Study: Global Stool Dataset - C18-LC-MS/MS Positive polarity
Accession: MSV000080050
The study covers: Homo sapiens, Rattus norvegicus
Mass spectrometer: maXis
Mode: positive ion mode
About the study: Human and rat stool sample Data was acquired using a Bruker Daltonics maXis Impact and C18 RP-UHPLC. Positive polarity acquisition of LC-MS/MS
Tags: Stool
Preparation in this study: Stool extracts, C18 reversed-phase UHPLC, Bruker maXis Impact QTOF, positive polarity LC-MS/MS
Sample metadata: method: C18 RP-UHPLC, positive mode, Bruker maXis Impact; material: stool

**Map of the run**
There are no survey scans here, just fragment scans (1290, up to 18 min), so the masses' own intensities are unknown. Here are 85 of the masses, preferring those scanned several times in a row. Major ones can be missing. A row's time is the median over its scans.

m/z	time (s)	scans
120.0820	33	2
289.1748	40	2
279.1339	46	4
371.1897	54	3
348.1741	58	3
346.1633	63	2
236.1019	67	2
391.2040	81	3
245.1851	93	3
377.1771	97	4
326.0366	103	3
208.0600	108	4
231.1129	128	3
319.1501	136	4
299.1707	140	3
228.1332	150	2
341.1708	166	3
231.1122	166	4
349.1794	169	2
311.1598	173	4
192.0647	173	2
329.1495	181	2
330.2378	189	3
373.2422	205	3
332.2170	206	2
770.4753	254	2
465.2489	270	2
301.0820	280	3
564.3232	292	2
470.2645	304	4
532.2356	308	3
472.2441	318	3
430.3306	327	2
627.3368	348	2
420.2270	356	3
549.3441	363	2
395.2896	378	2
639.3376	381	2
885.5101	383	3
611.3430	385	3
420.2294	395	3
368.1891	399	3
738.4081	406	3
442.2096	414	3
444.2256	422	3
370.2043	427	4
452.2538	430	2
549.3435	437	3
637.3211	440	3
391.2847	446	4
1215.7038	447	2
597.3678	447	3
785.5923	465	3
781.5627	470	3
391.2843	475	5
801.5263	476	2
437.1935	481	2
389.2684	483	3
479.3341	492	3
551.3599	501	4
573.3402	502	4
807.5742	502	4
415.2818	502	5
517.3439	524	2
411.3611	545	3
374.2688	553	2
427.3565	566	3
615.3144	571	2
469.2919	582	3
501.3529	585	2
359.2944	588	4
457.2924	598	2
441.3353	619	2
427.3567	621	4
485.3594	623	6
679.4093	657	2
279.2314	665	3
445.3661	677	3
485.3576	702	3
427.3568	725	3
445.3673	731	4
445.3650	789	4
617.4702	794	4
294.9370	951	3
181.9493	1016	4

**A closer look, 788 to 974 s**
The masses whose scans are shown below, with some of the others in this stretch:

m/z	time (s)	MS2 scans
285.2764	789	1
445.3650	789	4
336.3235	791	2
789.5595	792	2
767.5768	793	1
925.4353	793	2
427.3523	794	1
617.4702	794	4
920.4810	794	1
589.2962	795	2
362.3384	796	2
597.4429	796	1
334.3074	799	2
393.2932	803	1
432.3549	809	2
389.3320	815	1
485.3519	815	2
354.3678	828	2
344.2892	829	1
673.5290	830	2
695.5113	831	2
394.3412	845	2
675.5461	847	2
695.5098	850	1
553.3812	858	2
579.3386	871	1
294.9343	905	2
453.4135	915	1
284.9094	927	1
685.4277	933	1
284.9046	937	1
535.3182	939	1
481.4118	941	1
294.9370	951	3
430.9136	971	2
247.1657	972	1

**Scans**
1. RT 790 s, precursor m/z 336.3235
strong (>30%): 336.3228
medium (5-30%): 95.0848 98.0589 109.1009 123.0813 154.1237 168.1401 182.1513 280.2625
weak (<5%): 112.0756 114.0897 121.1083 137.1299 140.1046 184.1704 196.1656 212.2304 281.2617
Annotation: Best ion formula, uncertain: C22H42NO+. A better scan would help confirm this.

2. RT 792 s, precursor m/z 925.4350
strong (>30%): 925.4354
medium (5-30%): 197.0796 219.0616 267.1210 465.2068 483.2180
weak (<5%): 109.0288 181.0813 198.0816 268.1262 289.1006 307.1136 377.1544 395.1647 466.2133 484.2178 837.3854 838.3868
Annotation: C44H70NaO19+; most likely C44H70O19 as [M+Na]+. No structure assigned. Confidence 0.82.
Peak formulas, by exact mass:
- 109.0288 C6H5O2+
- 197.0796 C10H13O4+
- 219.0616 C10H12NaO4+
- 289.1006 C23H13+
- 307.1136 C14H20NaO6+
- 925.4354 C44H70NaO19+ precursor
Possible structures for C44H70O19 [M+Na]+ (probability):
- CC(C)C(=O)OCC1OC(OC2(COC(=O)C(C)C)OC(COC(=O)C(C)C)C(OC(=O)C(C)C)C2OC(=O)C(C)C)C(OC(=O)C(C)C)C(OC(=O)C(C)C)C1OC(=O)C(C)C 0.24
- CCCC(=O)OCC1OC(OC2C(COC(=O)CCC)OC(COC(=O)CCC)(OC(=O)CCC)C2OC(=O)CCC)C(OC(=O)CCC)C(OC(=O)CCC)C1OC(=O)CCC 0.11
- CC(C)C(=O)OCC1OC(OC2C(COC(=O)C(C)C)OC(OC(=O)C(C)C)C(OC(=O)C(C)C)C2OC(=O)C(C)C)C(OC(=O)C(C)C)C(OC(=O)C(C)C)C1OC(=O)C(C)C 0.08
- CC(C)C(=O)OCC1OC(OC2OC(COC(=O)C(C)C)C(OC(=O)C(C)C)C(OC(=O)C(C)C)C2OC(=O)C(C)C)C(OC(=O)C(C)C)C(OC(=O)C(C)C)C1OC(=O)C(C)C 0.07
- CCCC(=O)OCC1OC(OC2(COC(=O)CCC)OC(COC(=O)CCC)C(OC(=O)CCC)C2OC(=O)CCC)C(OC(=O)CCC)C(OC(=O)CCC)C1OC(=O)CCC 0.07
- none of these 0.43

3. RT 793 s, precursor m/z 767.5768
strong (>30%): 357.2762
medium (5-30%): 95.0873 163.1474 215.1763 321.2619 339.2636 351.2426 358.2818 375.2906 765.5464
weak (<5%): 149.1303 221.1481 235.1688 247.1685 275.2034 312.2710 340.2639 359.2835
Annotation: Ion formula C48H79O7+; adduct and structure open. Confidence 0.90. Class: Steroids and steroid derivatives. A better scan would help confirm this.
Peak formulas, by exact mass:
- 163.1474 C12H19+
- 235.1688 C15H23O2+
- 247.1685 C16H23O2+
- 321.2619 C17H37O5+
- 357.2762 C24H37O2+
- 375.2906 C24H39O3+

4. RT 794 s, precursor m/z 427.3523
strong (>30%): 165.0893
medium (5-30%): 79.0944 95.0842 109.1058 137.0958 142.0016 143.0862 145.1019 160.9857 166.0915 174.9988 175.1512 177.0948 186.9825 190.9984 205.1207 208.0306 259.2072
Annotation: By mass alone: 145.1019 C11H13+, 143.0862 C11H11+.

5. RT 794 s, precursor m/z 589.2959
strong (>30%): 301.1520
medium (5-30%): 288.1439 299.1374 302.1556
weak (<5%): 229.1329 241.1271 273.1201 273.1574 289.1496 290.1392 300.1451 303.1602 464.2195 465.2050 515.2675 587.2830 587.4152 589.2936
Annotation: C33H41N4O6+; most likely C33H40N4O6 as [M+H]+. No structure assigned. Confidence 0.77. Class: Tetrapyrroles and derivatives.
Peak formulas, by exact mass:
- 288.1439 C13H22NO6+
- 299.1374 C17H19N2O3+
- 589.2936 C33H41N4O6+ precursor
Possible structures for C33H40N4O6 [M+H]+ (probability):
- CCC1=C(C)C(=Cc2[nH]c(Cc3[nH]c(C=C4NC(=O)C(CC)=C4C)c(C)c3CCC(=O)O)c(CCC(=O)O)c2C)NC1=O 0.25
- CCC1=C(C)C(=Cc2[nH]c(Cc3[nH]c(C=C4NC(=O)C(C)=C4CC)c(C)c3CCC(=O)O)c(CCC(=O)O)c2C)NC1=O 0.20
- CCC1=C(C)C(=O)N=C1Cc1[nH]c(Cc2[nH]c(CC3=NC(=O)C(C)=C3CC)c(C)c2CCC(=O)O)c(CCC(=O)O)c1C 0.06
- CCC1=C(C)C(=O)NC1=Cc1[nH]c(Cc2[nH]c(CC3=NC(=O)C(C)=C3CC)c(CCC(=O)O)c2C)c(C)c1CCC(=O)O 0.04
- none of these 0.45

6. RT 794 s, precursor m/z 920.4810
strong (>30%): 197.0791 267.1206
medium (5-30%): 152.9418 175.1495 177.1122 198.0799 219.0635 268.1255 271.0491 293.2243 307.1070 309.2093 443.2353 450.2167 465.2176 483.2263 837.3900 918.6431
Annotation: Elutes with scan 2, and together they fit one molecule, C44H70O19, as [M+Na]+ there and [M+NH4]+ here. So this ion is probably C44H74NO19+.
Peak formulas, by exact mass:
- 177.1122 C8H17O4+
- 197.0791 C10H13O4+
- 219.0635 C12H11O4+
- 267.1206 C14H19O5+
- 293.2243 C22H29+
- 443.2353 C33H31O+
- 450.2167 C16H36NO13+
Possible structures for C44H70O19 [M+NH4]+ (probability):
- CC(C)C(=O)OCC1OC(OC2(COC(=O)C(C)C)OC(COC(=O)C(C)C)C(OC(=O)C(C)C)C2OC(=O)C(C)C)C(OC(=O)C(C)C)C(OC(=O)C(C)C)C1OC(=O)C(C)C 0.11
- CC(C)C(=O)OCC1OC(OC2C(COC(=O)C(C)C)OC(OC(=O)C(C)C)C(OC(=O)C(C)C)C2OC(=O)C(C)C)C(OC(=O)C(C)C)C(OC(=O)C(C)C)C1OC(=O)C(C)C 0.06
- CCCC(=O)OCC1OC(OC2C(COC(=O)CCC)OC(COC(=O)CCC)(OC(=O)CCC)C2OC(=O)CCC)C(OC(=O)CCC)C(OC(=O)CCC)C1OC(=O)CCC 0.06
- CC(C)C(=O)OCC1OC(OC2OC(COC(=O)C(C)C)C(OC(=O)C(C)C)C(OC(=O)C(C)C)C2OC(=O)C(C)C)C(OC(=O)C(C)C)C(OC(=O)C(C)C)C1OC(=O)C(C)C 0.05
- CCCC(=O)OCC1OC(OC2(COC(=O)CCC)OC(COC(=O)CCC)C(OC(=O)CCC)C2OC(=O)CCC)C(OC(=O)CCC)C(OC(=O)CCC)C1OC(=O)CCC 0.04
- none of these 0.68

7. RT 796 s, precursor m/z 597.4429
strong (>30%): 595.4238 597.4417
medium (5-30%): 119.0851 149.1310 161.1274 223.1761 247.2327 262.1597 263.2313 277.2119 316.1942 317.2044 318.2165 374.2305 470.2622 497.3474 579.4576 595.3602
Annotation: By mass alone: 119.0851 C9H11+.

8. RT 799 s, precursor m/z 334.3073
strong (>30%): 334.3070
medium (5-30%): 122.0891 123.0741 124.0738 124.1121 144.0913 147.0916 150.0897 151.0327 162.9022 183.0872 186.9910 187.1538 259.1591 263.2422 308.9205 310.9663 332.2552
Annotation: Best ion formula, uncertain: C22H40NO+. A better scan would help confirm this.

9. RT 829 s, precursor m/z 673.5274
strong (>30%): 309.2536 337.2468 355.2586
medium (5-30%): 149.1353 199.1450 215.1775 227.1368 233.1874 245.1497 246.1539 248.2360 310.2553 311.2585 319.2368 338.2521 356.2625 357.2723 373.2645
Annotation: Unassigned.

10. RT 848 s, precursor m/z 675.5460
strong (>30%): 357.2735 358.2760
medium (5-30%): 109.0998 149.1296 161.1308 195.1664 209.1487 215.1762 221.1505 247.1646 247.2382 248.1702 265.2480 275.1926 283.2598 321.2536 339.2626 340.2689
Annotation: Best ion formula, uncertain: C37H76N2O6P+. The call may need more than this one scan.

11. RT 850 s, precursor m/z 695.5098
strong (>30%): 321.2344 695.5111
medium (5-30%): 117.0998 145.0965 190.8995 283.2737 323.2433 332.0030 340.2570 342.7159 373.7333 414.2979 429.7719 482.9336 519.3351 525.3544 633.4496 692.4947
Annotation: By mass alone: 145.0965 C6H13N2O2+.

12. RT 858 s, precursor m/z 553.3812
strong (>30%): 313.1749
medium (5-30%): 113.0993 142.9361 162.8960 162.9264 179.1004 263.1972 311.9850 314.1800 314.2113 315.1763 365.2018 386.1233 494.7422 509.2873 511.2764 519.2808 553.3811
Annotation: [M+Na]+ of C33H54O5; probably vitamin e succinate, Cc1c(C)c2c(c(C)c1OC(=O)CCC(=O)O)CCC(C)(CCCC(C)CCCC(C)CCCC(C)C)O2 or a near isomer. A better scan would help confirm this. Confidence 0.72.
Peak formulas, by exact mass:
- 263.1972 C15H28NaO2+
- 313.1749 C18H26NaO3+
- 553.3811 C33H54NaO5+ precursor
Possible structures for C33H54O5 [M+Na]+ (probability):
- vitamin e succinate, Cc1c(C)c2c(c(C)c1OC(=O)CCC(=O)O)CCC(C)(CCCC(C)CCCC(C)CCCC(C)C)O2 0.42
- none of these 0.58

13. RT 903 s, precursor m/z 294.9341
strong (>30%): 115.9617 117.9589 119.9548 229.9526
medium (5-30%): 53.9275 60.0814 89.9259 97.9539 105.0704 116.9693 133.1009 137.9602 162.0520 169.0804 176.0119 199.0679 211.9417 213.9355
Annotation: By mass alone: 60.0814 C3H10N+.

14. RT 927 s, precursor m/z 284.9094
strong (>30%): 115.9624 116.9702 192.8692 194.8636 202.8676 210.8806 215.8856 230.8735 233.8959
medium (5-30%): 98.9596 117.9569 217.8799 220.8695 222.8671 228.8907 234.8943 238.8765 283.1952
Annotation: Reads as inorganic or metal-containing ion. Confidence 0.80.

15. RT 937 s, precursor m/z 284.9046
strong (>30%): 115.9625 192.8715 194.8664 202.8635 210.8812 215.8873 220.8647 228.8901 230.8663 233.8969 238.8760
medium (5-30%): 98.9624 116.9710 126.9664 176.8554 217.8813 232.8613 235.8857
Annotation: Reads as inorganic or metal-containing ion. Confidence 0.80.

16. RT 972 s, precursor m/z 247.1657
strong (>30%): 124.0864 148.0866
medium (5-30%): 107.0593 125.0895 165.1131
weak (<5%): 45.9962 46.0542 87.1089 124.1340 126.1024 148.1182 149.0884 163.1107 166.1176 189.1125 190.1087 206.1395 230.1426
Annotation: Best ion formula, uncertain: C12H19N6+. Confidence 0.74.
Peak formulas, by exact mass:
- 107.0593 C6H7N2+ loss of C6H12N4
- 124.0864 C6H10N3+ loss of C6H9N3
- 148.0866 C8H10N3+ loss of C4H9N3
- 165.1131 C8H13N4+ loss of C4H6N2

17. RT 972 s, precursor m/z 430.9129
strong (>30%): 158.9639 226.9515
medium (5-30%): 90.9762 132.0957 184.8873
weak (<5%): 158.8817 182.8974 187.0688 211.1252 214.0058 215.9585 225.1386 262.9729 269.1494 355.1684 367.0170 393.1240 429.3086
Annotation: Reads as salt cluster ion. Confidence 0.80.

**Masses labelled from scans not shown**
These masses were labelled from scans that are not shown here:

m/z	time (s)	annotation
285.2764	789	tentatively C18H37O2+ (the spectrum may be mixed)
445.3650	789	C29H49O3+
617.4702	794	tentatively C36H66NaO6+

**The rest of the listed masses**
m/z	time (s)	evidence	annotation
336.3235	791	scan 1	tentatively C22H42NO+
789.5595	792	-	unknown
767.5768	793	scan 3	probably C48H79O7+
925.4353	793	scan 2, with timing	probably [M+Na]+ of the molecule that gives 920.4810 (C44H70O19)
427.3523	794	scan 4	unknown
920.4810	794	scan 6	probably C44H70O19 [M+NH4]+
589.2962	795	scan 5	probably C33H40N4O6 [M+H]+
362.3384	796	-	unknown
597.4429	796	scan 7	unknown
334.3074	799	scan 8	tentatively C22H40NO+
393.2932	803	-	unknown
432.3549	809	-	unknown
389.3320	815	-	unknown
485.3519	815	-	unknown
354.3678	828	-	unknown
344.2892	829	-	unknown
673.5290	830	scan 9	unknown
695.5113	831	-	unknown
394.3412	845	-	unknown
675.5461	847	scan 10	tentatively C37H76N2O6P+
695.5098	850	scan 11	unknown
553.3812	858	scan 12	likely vitamin e succinate or an isomer, C33H54O5 [M+Na]+
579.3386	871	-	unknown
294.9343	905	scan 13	unknown
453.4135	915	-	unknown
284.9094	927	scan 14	probably an inorganic or metal-containing ion
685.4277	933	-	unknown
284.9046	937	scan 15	probably an inorganic or metal-containing ion
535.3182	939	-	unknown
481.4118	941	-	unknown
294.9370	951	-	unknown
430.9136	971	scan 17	probably a salt cluster ion
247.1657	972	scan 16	tentatively C12H19N6+

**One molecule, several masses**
- At 794 s, 2 masses probably come from one molecule, C44H70O19: 920.4810 [M+NH4]+ and 925.4353 [M+Na]+.